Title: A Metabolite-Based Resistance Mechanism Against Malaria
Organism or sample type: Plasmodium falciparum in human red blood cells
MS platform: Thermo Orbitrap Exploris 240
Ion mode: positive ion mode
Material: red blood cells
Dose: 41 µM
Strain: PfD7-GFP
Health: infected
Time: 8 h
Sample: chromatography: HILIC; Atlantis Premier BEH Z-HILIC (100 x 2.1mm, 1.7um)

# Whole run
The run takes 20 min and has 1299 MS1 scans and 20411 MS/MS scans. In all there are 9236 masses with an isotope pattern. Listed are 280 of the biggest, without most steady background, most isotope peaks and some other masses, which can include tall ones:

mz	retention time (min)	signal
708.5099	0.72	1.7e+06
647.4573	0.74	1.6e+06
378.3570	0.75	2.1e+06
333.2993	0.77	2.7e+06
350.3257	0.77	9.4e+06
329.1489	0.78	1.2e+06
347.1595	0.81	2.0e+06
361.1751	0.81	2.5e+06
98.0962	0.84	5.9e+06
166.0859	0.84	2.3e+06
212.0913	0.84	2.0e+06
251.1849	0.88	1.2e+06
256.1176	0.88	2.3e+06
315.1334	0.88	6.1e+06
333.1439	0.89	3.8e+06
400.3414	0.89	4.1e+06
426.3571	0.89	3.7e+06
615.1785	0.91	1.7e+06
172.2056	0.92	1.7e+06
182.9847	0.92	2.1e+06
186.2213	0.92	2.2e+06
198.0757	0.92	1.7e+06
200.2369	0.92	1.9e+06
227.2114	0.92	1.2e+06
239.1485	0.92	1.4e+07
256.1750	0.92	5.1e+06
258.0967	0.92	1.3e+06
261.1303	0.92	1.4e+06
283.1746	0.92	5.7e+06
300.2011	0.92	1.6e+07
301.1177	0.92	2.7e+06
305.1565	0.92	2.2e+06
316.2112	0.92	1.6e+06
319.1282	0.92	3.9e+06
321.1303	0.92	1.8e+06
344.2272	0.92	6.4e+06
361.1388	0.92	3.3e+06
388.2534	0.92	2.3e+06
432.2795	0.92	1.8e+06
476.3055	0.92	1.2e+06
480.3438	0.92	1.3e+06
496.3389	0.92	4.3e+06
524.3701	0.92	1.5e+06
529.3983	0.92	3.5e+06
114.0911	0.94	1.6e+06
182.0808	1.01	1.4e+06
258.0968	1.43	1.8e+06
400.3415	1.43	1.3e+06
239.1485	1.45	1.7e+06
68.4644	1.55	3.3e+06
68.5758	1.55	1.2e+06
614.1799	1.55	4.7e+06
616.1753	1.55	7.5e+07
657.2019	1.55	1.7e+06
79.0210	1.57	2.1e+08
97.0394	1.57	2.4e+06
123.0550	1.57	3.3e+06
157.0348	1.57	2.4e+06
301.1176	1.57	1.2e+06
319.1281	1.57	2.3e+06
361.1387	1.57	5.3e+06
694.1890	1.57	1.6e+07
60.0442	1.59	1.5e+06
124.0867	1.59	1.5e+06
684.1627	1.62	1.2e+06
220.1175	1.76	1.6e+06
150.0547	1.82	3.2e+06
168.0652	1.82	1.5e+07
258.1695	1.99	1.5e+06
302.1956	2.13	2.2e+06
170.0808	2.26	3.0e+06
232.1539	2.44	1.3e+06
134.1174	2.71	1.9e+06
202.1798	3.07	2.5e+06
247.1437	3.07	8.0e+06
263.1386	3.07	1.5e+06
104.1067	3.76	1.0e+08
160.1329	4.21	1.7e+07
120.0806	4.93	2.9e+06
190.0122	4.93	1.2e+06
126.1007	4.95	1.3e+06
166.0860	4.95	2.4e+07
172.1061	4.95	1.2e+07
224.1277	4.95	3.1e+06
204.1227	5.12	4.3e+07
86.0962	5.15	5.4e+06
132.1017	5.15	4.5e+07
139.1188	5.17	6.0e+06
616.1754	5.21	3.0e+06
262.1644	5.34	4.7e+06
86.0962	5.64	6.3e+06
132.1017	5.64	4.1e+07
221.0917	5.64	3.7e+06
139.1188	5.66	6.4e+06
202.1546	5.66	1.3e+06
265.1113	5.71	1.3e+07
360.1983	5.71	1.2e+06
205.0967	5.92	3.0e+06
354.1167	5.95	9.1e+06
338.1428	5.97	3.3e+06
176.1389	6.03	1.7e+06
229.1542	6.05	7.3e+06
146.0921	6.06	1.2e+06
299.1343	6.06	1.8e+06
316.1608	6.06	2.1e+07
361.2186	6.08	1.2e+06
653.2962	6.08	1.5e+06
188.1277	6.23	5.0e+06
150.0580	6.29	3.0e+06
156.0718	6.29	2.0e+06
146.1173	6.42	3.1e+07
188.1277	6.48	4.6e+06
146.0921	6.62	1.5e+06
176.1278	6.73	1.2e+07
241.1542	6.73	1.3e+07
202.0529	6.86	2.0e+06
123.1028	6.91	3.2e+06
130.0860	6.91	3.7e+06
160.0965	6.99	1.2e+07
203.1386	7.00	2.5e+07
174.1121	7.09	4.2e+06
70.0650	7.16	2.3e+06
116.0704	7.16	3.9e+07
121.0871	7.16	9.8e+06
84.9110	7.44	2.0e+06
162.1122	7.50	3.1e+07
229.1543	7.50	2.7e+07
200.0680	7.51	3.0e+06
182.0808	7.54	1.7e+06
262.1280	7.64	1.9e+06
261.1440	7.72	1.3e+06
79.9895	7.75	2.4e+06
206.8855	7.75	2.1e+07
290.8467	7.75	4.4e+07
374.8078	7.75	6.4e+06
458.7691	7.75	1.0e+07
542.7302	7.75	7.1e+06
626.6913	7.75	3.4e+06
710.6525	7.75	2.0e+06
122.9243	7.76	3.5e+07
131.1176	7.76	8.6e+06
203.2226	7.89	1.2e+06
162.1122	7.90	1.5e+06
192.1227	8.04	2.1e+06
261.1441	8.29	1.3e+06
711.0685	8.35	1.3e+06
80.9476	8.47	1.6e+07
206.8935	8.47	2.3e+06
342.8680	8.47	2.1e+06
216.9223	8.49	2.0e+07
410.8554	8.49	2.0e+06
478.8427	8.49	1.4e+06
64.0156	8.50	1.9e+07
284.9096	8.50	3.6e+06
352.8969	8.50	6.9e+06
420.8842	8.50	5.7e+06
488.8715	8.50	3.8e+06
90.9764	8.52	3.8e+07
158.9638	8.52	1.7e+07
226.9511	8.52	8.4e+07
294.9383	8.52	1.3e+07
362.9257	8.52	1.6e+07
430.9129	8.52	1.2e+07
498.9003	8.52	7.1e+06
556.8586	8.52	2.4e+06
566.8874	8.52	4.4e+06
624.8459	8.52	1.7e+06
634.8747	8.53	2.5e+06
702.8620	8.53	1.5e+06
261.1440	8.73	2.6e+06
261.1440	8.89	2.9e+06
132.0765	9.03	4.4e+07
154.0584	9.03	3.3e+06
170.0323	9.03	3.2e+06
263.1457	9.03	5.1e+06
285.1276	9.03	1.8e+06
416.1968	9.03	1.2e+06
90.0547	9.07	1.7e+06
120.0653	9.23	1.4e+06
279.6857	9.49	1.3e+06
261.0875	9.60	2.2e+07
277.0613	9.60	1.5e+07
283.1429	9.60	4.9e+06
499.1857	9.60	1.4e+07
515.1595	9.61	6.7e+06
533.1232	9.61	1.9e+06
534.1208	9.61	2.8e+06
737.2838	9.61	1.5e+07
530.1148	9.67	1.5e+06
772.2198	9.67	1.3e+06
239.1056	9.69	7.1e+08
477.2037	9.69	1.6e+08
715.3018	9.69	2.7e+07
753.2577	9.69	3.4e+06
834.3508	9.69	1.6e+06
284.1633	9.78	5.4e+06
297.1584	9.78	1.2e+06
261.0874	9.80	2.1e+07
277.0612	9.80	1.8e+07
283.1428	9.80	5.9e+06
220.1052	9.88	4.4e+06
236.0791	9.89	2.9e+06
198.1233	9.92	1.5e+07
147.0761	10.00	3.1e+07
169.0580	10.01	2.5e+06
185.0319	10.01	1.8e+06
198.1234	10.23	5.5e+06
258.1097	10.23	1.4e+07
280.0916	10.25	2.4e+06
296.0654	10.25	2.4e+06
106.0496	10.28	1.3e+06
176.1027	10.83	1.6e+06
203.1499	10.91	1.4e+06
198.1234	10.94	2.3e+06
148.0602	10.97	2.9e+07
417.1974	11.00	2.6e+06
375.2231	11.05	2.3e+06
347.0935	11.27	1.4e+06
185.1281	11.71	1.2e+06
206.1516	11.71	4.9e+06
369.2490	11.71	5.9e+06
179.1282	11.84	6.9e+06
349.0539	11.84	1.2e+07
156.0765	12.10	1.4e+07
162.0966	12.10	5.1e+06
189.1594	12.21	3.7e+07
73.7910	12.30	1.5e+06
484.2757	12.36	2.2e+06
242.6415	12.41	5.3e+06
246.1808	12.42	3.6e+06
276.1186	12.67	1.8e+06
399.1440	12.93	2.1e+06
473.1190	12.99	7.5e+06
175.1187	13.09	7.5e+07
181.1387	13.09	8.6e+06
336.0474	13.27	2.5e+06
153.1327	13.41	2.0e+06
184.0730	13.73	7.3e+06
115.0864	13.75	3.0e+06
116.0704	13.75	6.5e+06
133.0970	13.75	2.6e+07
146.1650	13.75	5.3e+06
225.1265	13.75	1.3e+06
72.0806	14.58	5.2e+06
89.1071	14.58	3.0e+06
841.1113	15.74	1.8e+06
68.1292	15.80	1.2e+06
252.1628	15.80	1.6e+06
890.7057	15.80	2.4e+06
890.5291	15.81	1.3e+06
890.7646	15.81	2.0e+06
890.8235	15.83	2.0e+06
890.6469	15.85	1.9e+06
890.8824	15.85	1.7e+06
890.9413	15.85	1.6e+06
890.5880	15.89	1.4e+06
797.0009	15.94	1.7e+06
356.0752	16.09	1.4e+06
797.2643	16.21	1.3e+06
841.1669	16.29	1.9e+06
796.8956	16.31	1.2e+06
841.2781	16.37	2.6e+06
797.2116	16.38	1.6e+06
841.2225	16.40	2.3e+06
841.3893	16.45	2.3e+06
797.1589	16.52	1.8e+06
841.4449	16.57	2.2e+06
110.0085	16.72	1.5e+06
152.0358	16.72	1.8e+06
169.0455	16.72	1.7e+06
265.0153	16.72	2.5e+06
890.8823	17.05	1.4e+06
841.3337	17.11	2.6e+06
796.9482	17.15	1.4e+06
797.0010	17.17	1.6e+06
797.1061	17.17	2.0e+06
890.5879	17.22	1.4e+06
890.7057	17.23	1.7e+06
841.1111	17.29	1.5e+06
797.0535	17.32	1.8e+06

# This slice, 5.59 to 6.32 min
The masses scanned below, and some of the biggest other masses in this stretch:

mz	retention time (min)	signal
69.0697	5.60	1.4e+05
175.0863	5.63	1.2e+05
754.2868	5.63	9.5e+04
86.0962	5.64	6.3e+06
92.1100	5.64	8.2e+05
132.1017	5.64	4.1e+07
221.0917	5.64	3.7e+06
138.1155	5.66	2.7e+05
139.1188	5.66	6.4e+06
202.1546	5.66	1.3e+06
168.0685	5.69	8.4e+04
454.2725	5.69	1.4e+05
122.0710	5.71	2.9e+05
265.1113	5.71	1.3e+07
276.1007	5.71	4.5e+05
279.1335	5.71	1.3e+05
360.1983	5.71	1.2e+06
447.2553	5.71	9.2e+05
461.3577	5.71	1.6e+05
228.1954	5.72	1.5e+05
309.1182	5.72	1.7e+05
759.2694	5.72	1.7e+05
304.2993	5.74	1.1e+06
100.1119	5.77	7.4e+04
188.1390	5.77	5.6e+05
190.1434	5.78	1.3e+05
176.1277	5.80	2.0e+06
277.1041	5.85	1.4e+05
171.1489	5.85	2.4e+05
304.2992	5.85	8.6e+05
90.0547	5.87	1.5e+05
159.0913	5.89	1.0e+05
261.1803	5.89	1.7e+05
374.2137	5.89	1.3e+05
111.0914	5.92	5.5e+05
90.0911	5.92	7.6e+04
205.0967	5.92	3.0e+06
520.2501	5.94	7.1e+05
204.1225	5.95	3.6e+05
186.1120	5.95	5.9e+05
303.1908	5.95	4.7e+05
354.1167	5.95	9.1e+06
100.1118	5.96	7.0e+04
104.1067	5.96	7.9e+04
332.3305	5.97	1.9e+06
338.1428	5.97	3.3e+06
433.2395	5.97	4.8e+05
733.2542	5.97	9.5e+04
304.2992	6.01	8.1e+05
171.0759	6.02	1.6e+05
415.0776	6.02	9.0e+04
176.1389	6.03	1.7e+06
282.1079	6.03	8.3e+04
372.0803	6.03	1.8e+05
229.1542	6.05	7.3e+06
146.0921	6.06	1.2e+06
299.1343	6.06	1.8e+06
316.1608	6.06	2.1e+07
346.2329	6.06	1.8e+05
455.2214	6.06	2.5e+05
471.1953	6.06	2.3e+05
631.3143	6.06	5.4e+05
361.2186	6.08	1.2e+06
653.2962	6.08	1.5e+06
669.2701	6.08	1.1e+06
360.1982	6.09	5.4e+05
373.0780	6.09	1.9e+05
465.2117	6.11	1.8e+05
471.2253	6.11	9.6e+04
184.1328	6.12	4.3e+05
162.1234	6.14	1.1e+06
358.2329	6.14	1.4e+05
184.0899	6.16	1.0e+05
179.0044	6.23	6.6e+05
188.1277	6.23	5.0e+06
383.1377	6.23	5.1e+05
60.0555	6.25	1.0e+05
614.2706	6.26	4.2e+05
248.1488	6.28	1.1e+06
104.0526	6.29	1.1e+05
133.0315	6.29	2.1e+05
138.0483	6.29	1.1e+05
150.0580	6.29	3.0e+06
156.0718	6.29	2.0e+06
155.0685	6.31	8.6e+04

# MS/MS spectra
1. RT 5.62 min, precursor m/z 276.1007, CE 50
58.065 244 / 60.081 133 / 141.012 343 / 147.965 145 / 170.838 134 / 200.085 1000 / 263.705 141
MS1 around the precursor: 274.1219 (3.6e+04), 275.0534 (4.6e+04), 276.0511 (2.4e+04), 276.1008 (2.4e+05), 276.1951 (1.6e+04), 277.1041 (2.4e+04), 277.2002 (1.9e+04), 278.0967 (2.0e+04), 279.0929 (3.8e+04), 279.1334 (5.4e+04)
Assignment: Formula only (level 4): C10H17N3O4S, [M+H]+.
Fragment ions: m/z 200.085 C8H14N3OS+ (loss of C2H4O3); m/z 141.012 C5H5N2OS+ (loss of C5H13NO3); m/z 60.081 C3H10N+; m/z 58.065 C3H8N+

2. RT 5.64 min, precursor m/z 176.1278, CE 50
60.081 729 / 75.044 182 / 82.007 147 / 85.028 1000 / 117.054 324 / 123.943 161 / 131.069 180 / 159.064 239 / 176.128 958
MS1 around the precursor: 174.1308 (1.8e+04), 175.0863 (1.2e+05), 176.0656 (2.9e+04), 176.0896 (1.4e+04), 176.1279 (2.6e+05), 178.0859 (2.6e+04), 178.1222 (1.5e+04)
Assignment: Ion formula C8H18NO3+; adduct and structure open.
Ranked candidates for C8H18NO3 [M]+: (3-carboxy-2-methoxypropyl)-trimethylazanium, COC(CC(=O)O)C[N+](C)(C)C 0.11; [(2R)-2-hydroxy-4-methoxy-4-oxobutyl]-trimethylazanium, COC(=O)CC(O)C[N+](C)(C)C 0.04; other 0.85
Fragment ions: m/z 176.128 C8H18NO3+ precursor; m/z 117.054 C5H9O3+ (loss of C3H9N); m/z 85.028 C4H5O2+; m/z 75.044 C3H7O2+ (loss of C5H11NO); m/z 60.081 C3H10N+ (loss of C5H8O3)

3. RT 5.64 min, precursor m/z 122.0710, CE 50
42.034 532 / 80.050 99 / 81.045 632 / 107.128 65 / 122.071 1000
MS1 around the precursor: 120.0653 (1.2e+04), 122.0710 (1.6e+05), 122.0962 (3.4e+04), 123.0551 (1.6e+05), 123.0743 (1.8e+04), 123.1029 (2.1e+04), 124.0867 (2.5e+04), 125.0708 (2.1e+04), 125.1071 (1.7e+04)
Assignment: Ion formula C6H8N3+; adduct and structure open.
Fragment ions: m/z 122.071 C6H8N3+ precursor; m/z 81.045 C4H5N2+ (loss of C2H3N); m/z 80.050 C5H6N+ (loss of CH2N2); m/z 42.034 C2H4N+ (loss of C4H4N2)

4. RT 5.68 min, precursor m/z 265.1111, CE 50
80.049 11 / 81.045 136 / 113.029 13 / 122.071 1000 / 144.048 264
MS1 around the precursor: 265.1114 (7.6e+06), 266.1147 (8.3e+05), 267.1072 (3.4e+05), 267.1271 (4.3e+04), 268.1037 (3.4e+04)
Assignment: Ion formula C12H17N4OS+; adduct and structure open. Class: Diazines.
Fragment ions: m/z 144.048 C6H10NOS+ (loss of C6H7N3); m/z 122.071 C6H8N3+ (loss of C6H9NOS); m/z 81.045 C4H5N2+ (loss of C8H12N2OS)

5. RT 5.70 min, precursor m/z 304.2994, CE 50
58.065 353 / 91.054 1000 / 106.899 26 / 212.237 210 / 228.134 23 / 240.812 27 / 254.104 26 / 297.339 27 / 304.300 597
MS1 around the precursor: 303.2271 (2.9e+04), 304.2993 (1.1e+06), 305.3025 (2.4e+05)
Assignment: Ion formula C21H38N+; adduct and structure open.
Fragment ions: m/z 304.300 C21H38N+ precursor; m/z 212.237 C14H30N+ (loss of C7H8); m/z 91.054 C7H7+; m/z 58.065 C3H8N+

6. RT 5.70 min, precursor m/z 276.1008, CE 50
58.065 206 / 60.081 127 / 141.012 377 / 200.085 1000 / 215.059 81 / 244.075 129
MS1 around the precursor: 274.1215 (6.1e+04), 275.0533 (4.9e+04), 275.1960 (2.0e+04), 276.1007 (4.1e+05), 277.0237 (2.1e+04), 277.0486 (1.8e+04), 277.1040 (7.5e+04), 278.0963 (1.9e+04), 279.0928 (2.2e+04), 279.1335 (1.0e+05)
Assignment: Formula only (level 4): C10H17N3O4S, [M+H]+.
Fragment ions: m/z 244.075 C9H14N3O3S+ (loss of CH4O); m/z 200.085 C8H14N3OS+ (loss of C2H4O3); m/z 141.012 C5H5N2OS+ (loss of C5H13NO3); m/z 60.081 C3H10N+; m/z 58.065 C3H8N+

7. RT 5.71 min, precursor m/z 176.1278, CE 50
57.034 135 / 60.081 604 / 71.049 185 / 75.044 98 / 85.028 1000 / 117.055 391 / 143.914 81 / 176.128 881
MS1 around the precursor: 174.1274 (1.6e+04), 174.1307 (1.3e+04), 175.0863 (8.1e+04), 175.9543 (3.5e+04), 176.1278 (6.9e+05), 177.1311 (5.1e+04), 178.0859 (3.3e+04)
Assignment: Ion formula C8H18NO3+; adduct and structure open.
Fragment ions: m/z 176.128 C8H18NO3+ precursor; m/z 117.055 C5H9O3+ (loss of C3H9N); m/z 85.028 C4H5O2+; m/z 75.044 C3H7O2+ (loss of C5H11NO); m/z 71.049 C4H7O+ (loss of C4H11NO2); m/z 60.081 C3H10N+ (loss of C5H8O3); m/z 57.034 C3H5O+ (loss of C5H13NO2)

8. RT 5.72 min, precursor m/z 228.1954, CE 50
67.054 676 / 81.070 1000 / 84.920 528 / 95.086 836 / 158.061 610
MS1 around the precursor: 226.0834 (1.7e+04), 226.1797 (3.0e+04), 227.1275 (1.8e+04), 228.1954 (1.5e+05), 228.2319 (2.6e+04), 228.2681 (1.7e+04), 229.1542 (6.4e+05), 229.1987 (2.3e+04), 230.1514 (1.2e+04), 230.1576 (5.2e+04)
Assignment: Ion formula C13H26NO2+; adduct and structure open.
Fragment ions: m/z 95.086 C7H11+ (loss of C6H15NO2); m/z 81.070 C6H9+ (loss of C7H17NO2); m/z 67.054 C5H7+ (loss of C8H19NO2)

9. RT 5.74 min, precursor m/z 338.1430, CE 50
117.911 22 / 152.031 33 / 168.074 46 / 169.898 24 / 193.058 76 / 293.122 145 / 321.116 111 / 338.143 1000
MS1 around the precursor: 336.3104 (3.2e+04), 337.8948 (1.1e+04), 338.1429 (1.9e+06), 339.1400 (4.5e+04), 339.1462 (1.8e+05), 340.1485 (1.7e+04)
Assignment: Likely formula C12H21N5O5 ([M+Na]+, ion C12H21N5NaO5+).
Ranked candidates for C12H21N5O5 [M+Na]+: N2-Acetyl-glutaminyl-glutamamide, CC(=O)NC(CCC(N)=O)C(=O)NC(CCC(N)=O)C(N)=O 0.38; other 0.62
Fragment ions: m/z 338.143 C12H21N5NaO5+ precursor; m/z 321.116 C12H18N4NaO5+ (loss of NH3); m/z 293.122 C11H18N4NaO4+ (loss of CH3NO); m/z 193.058 C7H10N2NaO3+ (loss of C5H11N3O2); m/z 168.074 C5H11N3NaO2+ (loss of C7H10N2O3)

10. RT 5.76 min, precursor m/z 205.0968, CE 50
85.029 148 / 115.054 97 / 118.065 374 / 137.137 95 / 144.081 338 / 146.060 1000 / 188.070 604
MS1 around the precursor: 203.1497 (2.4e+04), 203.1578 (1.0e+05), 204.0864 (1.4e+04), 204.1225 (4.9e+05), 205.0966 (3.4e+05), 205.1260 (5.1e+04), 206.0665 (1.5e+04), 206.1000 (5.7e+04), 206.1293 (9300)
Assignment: [M+H]+, C11H12N2O2, NC(Cc1c[nH]c2ccccc12)C(=O)O, Tryptophan [level 2] Could also be O=C(O)CNCc1c[nH]c2ccccc12.
Fragment ions: m/z 188.070 C11H10NO2+ (loss of NH3); m/z 146.060 C9H8NO+ (loss of C2H5NO); m/z 144.081 C10H10N+ (loss of CH3NO2); m/z 118.065 C8H8N+ (loss of C3H5NO2); m/z 115.054 C9H7+ (loss of C2H6N2O2)

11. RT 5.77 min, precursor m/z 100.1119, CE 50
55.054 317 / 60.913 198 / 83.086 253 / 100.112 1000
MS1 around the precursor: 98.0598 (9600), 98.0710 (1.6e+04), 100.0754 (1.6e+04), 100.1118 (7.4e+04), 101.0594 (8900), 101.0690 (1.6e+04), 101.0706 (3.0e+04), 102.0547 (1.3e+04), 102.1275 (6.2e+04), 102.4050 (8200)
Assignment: Ion formula C6H14N+; adduct and structure open.
Fragment ions: m/z 100.112 C6H14N+ precursor; m/z 83.086 C6H11+ (loss of NH3); m/z 55.054 C4H7+ (loss of C2H7N)

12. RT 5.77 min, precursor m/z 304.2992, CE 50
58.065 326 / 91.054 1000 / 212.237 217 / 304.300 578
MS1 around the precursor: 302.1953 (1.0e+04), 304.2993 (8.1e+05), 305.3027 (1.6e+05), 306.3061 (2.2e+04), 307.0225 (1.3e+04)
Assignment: Benzododecinium, CCCCCCCCCCCC[N+](C)(C)Cc1ccccc1 or a close isomer (C21H38N, [M]+).
Fragment ions: m/z 304.300 C21H38N+ precursor; m/z 212.237 C14H30N+ (loss of C7H8); m/z 91.054 C7H7+; m/z 58.065 C3H8N+

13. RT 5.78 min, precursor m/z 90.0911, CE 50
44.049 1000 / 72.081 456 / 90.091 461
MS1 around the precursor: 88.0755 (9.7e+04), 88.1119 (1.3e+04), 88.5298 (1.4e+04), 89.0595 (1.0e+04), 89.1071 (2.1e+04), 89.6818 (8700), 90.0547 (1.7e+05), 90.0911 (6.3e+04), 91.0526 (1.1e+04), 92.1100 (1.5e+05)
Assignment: Likely formula C4H11NO ([M+H]+, ion C4H12NO+).
Ranked candidates for C4H11NO [M+H]+: 2-(ethylamino)ethanol, CCNCCO 0.27; Dimethylethanolamine, CN(C)CCO 0.25; 3-(methylamino)propan-1-ol, CNCCCO 0.05; other 0.43
Fragment ions: m/z 90.091 C4H12NO+ precursor; m/z 72.081 C4H10N+ (loss of H2O); m/z 44.049 C2H6N+ (loss of C2H6O)

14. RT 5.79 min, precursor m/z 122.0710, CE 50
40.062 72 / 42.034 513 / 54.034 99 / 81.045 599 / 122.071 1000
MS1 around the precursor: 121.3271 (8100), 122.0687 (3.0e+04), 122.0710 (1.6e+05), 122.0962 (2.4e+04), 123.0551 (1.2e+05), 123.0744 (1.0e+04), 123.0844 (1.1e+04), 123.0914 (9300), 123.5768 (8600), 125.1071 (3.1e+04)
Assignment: Appears at about the same time as scan 4, whose fragments include this mass, so it may be a piece formed before the scan. Going by this scan only: Ion formula C6H8N3+; adduct and structure open.
Fragment ions: m/z 122.071 C6H8N3+ precursor; m/z 81.045 C4H5N2+ (loss of C2H3N); m/z 54.034 C3H4N+ (loss of C3H4N2); m/z 42.034 C2H4N+ (loss of C4H4N2)

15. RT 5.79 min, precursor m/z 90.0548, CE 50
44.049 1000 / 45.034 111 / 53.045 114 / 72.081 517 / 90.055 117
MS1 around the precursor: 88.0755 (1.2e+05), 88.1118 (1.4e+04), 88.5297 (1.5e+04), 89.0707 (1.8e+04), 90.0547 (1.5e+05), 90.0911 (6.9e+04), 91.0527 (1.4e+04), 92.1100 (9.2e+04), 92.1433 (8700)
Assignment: Likely formula C3H7NO2 ([M+H]+, ion C3H8NO2+).
Ranked candidates for C3H7NO2 [M+H]+: Alanine, CC(N)C(=O)O 0.49; Sarcosine, CNCC(=O)O 0.13; other 0.38
Fragment ions: m/z 90.055 C3H8NO2+ precursor; m/z 45.034 C2H5O+ (loss of CH3NO); m/z 44.049 C2H6N+ (loss of CH2O2)

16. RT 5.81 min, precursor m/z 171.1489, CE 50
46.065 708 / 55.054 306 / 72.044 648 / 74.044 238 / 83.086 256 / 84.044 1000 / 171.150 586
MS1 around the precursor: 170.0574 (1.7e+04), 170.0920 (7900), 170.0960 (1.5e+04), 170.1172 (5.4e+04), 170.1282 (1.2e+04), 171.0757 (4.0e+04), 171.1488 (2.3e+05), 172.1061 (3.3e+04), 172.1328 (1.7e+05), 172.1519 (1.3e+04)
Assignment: Likely formula C9H18N2O ([M+H]+, ion C9H19N2O+).
Fragment ions: m/z 171.150 C9H19N2O+ precursor; m/z 84.044 C4H6NO+ (loss of C5H13N); m/z 83.086 C6H11+ (loss of C3H8N2O); m/z 72.044 C3H6NO+ (loss of C6H13N); m/z 55.054 C4H7+ (loss of C5H12N2O); m/z 46.065 C2H8N+ (loss of C7H11NO)

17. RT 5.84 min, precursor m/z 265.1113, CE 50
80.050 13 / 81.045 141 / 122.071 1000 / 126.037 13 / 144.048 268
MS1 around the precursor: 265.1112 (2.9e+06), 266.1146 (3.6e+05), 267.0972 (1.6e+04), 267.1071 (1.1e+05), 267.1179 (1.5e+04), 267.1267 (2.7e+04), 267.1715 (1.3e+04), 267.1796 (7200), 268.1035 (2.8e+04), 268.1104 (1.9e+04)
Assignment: Ion formula C12H17N4OS+; adduct and structure open.
Fragment ions: m/z 144.048 C6H10NOS+ (loss of C6H7N3); m/z 122.071 C6H8N3+ (loss of C6H9NOS); m/z 81.045 C4H5N2+ (loss of C8H12N2OS)

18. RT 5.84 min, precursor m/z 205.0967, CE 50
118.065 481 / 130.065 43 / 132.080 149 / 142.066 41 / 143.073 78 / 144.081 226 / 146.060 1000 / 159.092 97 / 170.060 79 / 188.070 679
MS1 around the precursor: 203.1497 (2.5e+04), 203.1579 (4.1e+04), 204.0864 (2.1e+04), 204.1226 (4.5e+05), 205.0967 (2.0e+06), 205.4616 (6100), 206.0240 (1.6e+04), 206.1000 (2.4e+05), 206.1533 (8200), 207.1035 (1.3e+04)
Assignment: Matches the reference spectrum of Tryptophan. Formula C11H12N2O2, ion [M+H]+, structure NC(Cc1c[nH]c2ccccc12)C(=O)O.
Fragment ions: m/z 188.070 C11H10NO2+ (loss of NH3); m/z 170.060 C11H8NO+ (loss of H2O + NH3); m/z 159.092 C10H11N2+ tryptophan immonium; m/z 146.060 C9H8NO+ (loss of C2H5NO); m/z 144.081 C10H10N+ (loss of CH3NO2); m/z 142.066 C10H8N+ (loss of CH5NO2); m/z 132.080 C9H10N+ (loss of C2H3NO2); m/z 130.065 C9H8N+ indolylmethyl (quinolinium); m/z 118.065 C8H8N+ (loss of C3H5NO2)

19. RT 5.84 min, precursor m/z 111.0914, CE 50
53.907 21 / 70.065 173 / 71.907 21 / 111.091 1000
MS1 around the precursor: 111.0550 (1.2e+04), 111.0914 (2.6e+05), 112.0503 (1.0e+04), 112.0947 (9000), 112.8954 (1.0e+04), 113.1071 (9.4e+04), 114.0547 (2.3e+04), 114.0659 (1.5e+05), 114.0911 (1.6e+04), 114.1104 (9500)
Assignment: Ion formula C6H11N2+; adduct and structure open.
Fragment ions: m/z 111.091 C6H11N2+ precursor; m/z 70.065 C4H8N+ (loss of C2H3N)

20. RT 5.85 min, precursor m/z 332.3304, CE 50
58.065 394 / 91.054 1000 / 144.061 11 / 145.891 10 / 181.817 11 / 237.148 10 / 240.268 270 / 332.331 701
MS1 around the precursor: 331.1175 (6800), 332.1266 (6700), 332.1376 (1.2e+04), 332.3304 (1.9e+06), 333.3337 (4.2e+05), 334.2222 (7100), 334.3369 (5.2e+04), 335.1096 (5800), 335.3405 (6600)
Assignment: Ion formula C23H42N+; adduct and structure open.
Fragment ions: m/z 332.331 C23H42N+ precursor; m/z 240.268 C16H34N+ (loss of C7H8); m/z 91.054 C7H7+; m/z 58.065 C3H8N+

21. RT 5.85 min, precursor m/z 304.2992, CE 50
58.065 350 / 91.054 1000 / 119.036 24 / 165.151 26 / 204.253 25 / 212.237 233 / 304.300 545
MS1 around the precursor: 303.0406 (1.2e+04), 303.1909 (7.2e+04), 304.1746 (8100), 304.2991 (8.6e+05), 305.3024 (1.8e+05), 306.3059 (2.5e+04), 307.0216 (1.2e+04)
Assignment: Ion formula C21H38N+; adduct and structure open. Class: Benzene and substituted derivatives.
Fragment ions: m/z 304.300 C21H38N+ precursor; m/z 212.237 C14H30N+ (loss of C7H8); m/z 91.054 C7H7+; m/z 58.065 C3H8N+

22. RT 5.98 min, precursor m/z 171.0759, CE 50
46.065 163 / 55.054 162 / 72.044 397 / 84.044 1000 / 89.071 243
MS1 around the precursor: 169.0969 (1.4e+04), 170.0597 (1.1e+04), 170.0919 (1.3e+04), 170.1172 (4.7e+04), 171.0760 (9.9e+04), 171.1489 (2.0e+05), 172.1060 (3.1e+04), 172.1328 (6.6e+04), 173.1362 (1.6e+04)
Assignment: Ion formula C7H11N2O3+; adduct and structure open.
Ranked candidates: CC(=O)NC(=O)C1CCC(=O)N1 as [M+H]+ (in silico) 0.10; Aceglutamide, CC(=O)NC(CCC(N)=O)C(=O)O as [M+H-H2O]+ 0.05; other 0.85
Fragment ions: m/z 89.071 C3H9N2O+ (loss of C4H2O2); m/z 84.044 C4H6NO+ (loss of C3H5NO2); m/z 72.044 C3H6NO+ (loss of C4H5NO2); m/z 55.054 C4H7+ (loss of C3H4N2O3); m/z 46.065 C2H8N+ (loss of C5H3NO3)

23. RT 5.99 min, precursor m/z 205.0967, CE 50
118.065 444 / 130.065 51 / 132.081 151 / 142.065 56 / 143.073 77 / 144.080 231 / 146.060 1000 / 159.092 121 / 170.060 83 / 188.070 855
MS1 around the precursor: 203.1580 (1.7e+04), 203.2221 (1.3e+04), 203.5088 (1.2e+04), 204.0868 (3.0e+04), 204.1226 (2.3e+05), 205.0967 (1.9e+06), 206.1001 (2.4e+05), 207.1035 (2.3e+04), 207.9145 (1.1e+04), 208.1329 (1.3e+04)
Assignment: Neutral formula C11H12N2O2 ([M+H]+); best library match Tryptophan, SMILES NC(Cc1c[nH]c2ccccc12)C(=O)O.
Fragment ions: m/z 188.070 C11H10NO2+ (loss of NH3); m/z 170.060 C11H8NO+ (loss of H2O + NH3); m/z 159.092 C10H11N2+ tryptophan immonium; m/z 146.060 C9H8NO+ (loss of C2H5NO); m/z 144.080 C10H10N+ (loss of CH3NO2); m/z 142.065 C10H8N+ (loss of CH5NO2); m/z 132.081 C9H10N+ (loss of C2H3NO2); m/z 130.065 C9H8N+ indolylmethyl (quinolinium); m/z 118.065 C8H8N+ (loss of C3H5NO2)

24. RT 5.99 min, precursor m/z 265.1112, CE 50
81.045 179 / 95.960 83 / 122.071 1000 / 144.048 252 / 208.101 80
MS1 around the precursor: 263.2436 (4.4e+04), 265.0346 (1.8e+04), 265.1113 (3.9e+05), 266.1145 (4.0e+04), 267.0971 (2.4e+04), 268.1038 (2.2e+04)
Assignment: Ion formula C12H17N4OS+; adduct and structure open.
Fragment ions: m/z 144.048 C6H10NOS+ (loss of C6H7N3); m/z 122.071 C6H8N3+ (loss of C6H9NOS); m/z 81.045 C4H5N2+ (loss of C8H12N2OS)

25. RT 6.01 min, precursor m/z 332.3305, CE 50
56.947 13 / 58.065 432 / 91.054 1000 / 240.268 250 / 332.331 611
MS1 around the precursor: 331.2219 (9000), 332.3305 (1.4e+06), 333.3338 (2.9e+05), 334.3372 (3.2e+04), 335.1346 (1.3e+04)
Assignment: Benzyl-dimethyl-tetradecylammonium, CCCCCCCCCCCCCC[N+](C)(C)Cc1ccccc1 or a close isomer (C23H42N, [M]+).
Fragment ions: m/z 332.331 C23H42N+ precursor; m/z 240.268 C16H34N+ (loss of C7H8); m/z 91.054 C7H7+; m/z 58.065 C3H8N+

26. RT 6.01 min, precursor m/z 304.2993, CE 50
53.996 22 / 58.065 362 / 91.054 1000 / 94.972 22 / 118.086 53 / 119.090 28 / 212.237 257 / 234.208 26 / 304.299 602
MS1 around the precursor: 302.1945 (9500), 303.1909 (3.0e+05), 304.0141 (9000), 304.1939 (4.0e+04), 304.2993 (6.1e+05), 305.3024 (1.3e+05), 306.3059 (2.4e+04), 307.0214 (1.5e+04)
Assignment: Ion formula C21H38N+; adduct and structure open. Class: Benzene and substituted derivatives.
Fragment ions: m/z 304.299 C21H38N+ precursor; m/z 212.237 C14H30N+ (loss of C7H8); m/z 91.054 C7H7+; m/z 58.065 C3H8N+

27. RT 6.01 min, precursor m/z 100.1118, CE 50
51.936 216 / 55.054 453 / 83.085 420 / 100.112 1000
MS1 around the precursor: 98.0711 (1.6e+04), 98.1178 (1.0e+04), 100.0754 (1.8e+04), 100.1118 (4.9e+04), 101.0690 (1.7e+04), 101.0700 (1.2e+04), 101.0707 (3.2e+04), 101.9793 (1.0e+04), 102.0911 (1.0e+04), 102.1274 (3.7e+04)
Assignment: Ion formula C6H14N+; adduct and structure open.
Fragment ions: m/z 100.112 C6H14N+ precursor; m/z 83.085 C6H11+ (loss of NH3); m/z 55.054 C4H7+ (loss of C2H7N)

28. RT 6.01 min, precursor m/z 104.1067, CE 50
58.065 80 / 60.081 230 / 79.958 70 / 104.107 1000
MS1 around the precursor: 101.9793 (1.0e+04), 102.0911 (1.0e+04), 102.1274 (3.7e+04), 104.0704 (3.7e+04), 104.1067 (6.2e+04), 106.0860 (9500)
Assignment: Ion formula C5H14NO+; adduct and structure open.
Fragment ions: m/z 104.107 C5H14NO+ precursor; m/z 60.081 C3H10N+ (loss of C2H4O); m/z 58.065 C3H8N+ (loss of C2H6O)

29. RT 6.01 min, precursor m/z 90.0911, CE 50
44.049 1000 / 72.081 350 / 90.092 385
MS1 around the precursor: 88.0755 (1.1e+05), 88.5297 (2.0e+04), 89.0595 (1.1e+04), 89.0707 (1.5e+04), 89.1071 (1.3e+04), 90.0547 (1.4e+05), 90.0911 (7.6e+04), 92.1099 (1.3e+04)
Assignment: Likely formula C4H11NO ([M+H]+, ion C4H12NO+).
Ranked candidates for C4H11NO [M+H]+: Dimethylethanolamine, CN(C)CCO 0.38; 2-(ethylamino)ethanol, CCNCCO 0.12; 3-(methylamino)propan-1-ol, CNCCCO 0.04; other 0.46
Fragment ions: m/z 90.092 C4H12NO+ precursor; m/z 72.081 C4H10N+ (loss of H2O); m/z 44.049 C2H6N+ (loss of C2H6O)

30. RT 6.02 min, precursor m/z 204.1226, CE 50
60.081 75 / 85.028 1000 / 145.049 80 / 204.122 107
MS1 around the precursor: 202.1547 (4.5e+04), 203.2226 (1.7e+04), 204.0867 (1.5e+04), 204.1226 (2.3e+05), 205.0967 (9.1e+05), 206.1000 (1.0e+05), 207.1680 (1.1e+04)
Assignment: Ion formula C9H18NO4+; adduct and structure open.
Fragment ions: m/z 204.122 C9H18NO4+ precursor; m/z 145.049 C6H9O4+ (loss of C3H9N); m/z 85.028 C4H5O2+ (loss of C5H13NO2); m/z 60.081 C3H10N+ (loss of C6H8O4)

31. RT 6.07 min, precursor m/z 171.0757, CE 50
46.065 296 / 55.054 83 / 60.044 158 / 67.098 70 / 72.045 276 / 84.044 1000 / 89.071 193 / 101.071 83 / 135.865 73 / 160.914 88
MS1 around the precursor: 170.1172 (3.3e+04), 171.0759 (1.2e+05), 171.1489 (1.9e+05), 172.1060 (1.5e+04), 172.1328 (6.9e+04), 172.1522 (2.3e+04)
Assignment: Ion formula C7H11N2O3+; adduct and structure open.
Ranked candidates: CC(=O)NC(=O)C1CCC(=O)N1 as [M+H]+ (in silico) 0.10; Aceglutamide, CC(=O)NC(CCC(N)=O)C(=O)O as [M+H-H2O]+ 0.05; other 0.85
Fragment ions: m/z 101.071 C4H9N2O+ (loss of C3H2O2); m/z 89.071 C3H9N2O+ (loss of C4H2O2); m/z 84.044 C4H6NO+ (loss of C3H5NO2); m/z 72.045 C3H6NO+ (loss of C4H5NO2); m/z 60.044 C2H6NO+ (loss of C5H5NO2); m/z 55.054 C4H7+ (loss of C3H4N2O3); m/z 46.065 C2H8N+ (loss of C5H3NO3)

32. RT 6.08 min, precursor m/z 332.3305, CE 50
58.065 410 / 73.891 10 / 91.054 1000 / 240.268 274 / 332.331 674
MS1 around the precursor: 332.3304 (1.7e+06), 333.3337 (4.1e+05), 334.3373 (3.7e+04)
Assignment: Benzyl-dimethyl-tetradecylammonium, CCCCCCCCCCCCCC[N+](C)(C)Cc1ccccc1 or a close isomer (C23H42N, [M]+).
Fragment ions: m/z 332.331 C23H42N+ precursor; m/z 240.268 C16H34N+ (loss of C7H8); m/z 91.054 C7H7+; m/z 58.065 C3H8N+

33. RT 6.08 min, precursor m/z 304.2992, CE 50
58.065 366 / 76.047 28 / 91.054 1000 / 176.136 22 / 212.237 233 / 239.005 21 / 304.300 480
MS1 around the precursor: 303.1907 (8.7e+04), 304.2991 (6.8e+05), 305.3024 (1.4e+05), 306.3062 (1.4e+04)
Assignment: Benzododecinium, CCCCCCCCCCCC[N+](C)(C)Cc1ccccc1 or a close isomer (C21H38N, [M]+).
Fragment ions: m/z 304.300 C21H38N+ precursor; m/z 212.237 C14H30N+ (loss of C7H8); m/z 91.054 C7H7+; m/z 58.065 C3H8N+

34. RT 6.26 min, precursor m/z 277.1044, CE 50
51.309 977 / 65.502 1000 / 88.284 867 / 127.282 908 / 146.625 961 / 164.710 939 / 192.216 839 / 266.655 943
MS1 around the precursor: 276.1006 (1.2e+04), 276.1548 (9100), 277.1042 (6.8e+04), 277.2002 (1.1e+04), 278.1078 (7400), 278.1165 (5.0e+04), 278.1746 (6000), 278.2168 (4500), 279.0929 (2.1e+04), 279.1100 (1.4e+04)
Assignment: Ion formula C10H22KO6+; adduct and structure open. This ion alone may not settle the call. Much of the strong signal is not assigned to this ion.

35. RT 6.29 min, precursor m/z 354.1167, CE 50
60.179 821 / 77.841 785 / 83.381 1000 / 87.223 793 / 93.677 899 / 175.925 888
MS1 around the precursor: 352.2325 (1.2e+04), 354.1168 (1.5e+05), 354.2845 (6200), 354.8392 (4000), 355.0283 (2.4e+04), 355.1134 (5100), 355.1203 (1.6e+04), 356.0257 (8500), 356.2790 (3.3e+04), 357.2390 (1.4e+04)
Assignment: This mass peaks at the same time as that of scan 9, and the two masses fit one molecule, C12H21N5O5, as [M+Na]+ there and [M+K]+ here. So this ion is probably C12H21KN5O5+.

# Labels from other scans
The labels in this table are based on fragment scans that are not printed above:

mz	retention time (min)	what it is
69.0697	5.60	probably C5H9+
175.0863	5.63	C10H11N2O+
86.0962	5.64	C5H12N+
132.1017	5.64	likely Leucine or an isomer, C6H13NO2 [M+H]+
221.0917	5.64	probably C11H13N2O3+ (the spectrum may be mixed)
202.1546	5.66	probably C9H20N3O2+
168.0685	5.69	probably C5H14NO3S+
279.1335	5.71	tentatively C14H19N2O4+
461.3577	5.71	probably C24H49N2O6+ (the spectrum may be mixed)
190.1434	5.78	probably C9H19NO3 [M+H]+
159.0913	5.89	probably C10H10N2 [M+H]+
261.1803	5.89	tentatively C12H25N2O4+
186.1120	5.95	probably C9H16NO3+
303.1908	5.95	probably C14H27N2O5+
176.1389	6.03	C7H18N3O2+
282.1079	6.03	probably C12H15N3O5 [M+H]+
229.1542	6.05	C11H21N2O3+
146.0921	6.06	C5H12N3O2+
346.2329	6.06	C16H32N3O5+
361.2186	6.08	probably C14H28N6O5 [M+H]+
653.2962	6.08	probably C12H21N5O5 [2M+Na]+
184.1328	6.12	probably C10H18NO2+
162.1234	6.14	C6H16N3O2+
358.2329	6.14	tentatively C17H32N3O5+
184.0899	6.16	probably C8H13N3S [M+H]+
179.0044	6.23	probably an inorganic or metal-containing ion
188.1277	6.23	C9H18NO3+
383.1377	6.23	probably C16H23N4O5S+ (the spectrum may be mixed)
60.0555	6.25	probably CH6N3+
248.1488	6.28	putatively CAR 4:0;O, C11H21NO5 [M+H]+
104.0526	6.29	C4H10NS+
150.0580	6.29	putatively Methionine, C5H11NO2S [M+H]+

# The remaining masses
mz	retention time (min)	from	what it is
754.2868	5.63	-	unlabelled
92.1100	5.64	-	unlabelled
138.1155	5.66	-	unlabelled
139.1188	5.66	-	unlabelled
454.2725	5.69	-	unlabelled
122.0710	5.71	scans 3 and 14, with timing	C6H8N3+, probably an in-source fragment of the molecule that gives 265.1113 (C12H17N4OS+)
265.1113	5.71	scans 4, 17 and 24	C12H17N4OS+
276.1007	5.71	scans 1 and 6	probably C10H17N3O4S [M+H]+
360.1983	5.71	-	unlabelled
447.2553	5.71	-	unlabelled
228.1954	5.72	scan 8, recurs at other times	C13H26NO2+ (perhaps background, or a peak's tail)
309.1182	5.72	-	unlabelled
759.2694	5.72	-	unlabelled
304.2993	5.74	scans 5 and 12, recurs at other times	Benzododecinium or an isomer, C21H38N [M]+, usually a lab contaminant (perhaps background, or a peak's tail)
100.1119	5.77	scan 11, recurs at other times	C6H14N+ (perhaps background, or a peak's tail)
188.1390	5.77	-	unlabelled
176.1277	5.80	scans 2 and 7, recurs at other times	C8H18NO3+ (perhaps background, or a peak's tail)
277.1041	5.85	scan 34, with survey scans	probably an isotope peak of 276.1007, and not the ion that its scan alone suggests
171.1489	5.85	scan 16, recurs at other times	probably C9H18N2O [M+H]+ (perhaps background, or a peak's tail)
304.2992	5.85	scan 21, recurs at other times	C21H38N+ (perhaps background, or a peak's tail)
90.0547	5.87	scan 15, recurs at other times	probably C3H7NO2 [M+H]+ (perhaps background, or a peak's tail)
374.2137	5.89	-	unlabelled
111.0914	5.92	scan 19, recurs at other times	C6H11N2+ (perhaps background, or a peak's tail)
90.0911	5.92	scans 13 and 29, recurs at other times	probably C4H11NO [M+H]+ (perhaps background, or a peak's tail)
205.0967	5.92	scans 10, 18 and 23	putatively Tryptophan or an isomer, C11H12N2O2 [M+H]+
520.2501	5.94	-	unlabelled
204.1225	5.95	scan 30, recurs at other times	C9H18NO4+ (perhaps background, or a peak's tail)
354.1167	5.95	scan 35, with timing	probably [M+K]+ of the molecule that gives 338.1428 (C12H21N5O5)
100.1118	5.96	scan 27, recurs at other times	C6H14N+ (perhaps background, or a peak's tail)
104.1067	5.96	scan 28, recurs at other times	C5H14NO+ (perhaps background, or a peak's tail)
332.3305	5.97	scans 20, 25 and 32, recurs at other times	Benzyl-dimethyl-tetradecylammonium or an isomer, C23H42N [M]+, usually a lab contaminant (perhaps background, or a peak's tail)
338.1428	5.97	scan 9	probably C12H21N5O5 [M+Na]+
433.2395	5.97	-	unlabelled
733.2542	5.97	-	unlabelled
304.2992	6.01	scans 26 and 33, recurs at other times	Benzododecinium or an isomer, C21H38N [M]+, usually a lab contaminant (perhaps background, or a peak's tail)
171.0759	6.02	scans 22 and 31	C7H11N2O3+
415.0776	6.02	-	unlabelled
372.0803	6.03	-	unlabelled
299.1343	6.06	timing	probably [M+NH4]+ of the molecule that gives 282.1079 (C12H15N3O5)
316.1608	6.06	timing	probably [M+H]+ of the molecule that gives 338.1428 (C12H21N5O5)
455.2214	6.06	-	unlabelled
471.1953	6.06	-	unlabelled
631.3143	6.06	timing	probably [2M+H]+ of the molecule that gives 653.2962 (C12H21N5O5)
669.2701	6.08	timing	probably [2M+K]+ of the molecule that gives 653.2962 (C12H21N5O5)
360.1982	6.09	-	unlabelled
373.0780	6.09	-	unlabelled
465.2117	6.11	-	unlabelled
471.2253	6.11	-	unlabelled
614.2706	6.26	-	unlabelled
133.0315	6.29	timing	probably [M+H-NH3]+ of the molecule that gives 150.0580 (putatively Methionine)
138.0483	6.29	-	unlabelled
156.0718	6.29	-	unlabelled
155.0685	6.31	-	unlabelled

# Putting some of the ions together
- At 5.97 min, 3 masses probably come from one molecule, C12H21N5O5: 338.1428 [M+Na]+, 316.1608 [M+H]+ and 354.1167 [M+K]+.
- At 6.03 min, 2 masses probably come from one molecule, C12H15N3O5: 282.1079 [M+H]+ and 299.1343 [M+NH4]+.
- At 6.08 min, 3 masses probably come from one molecule, C12H21N5O5: 653.2962 [2M+Na]+, 631.3143 [2M+H]+ and 669.2701 [2M+K]+.
- At 6.29 min, 2 masses probably come from one molecule, putatively Methionine (C5H11NO2S): 150.0580 [M+H]+ and 133.0315 [M+H-NH3]+.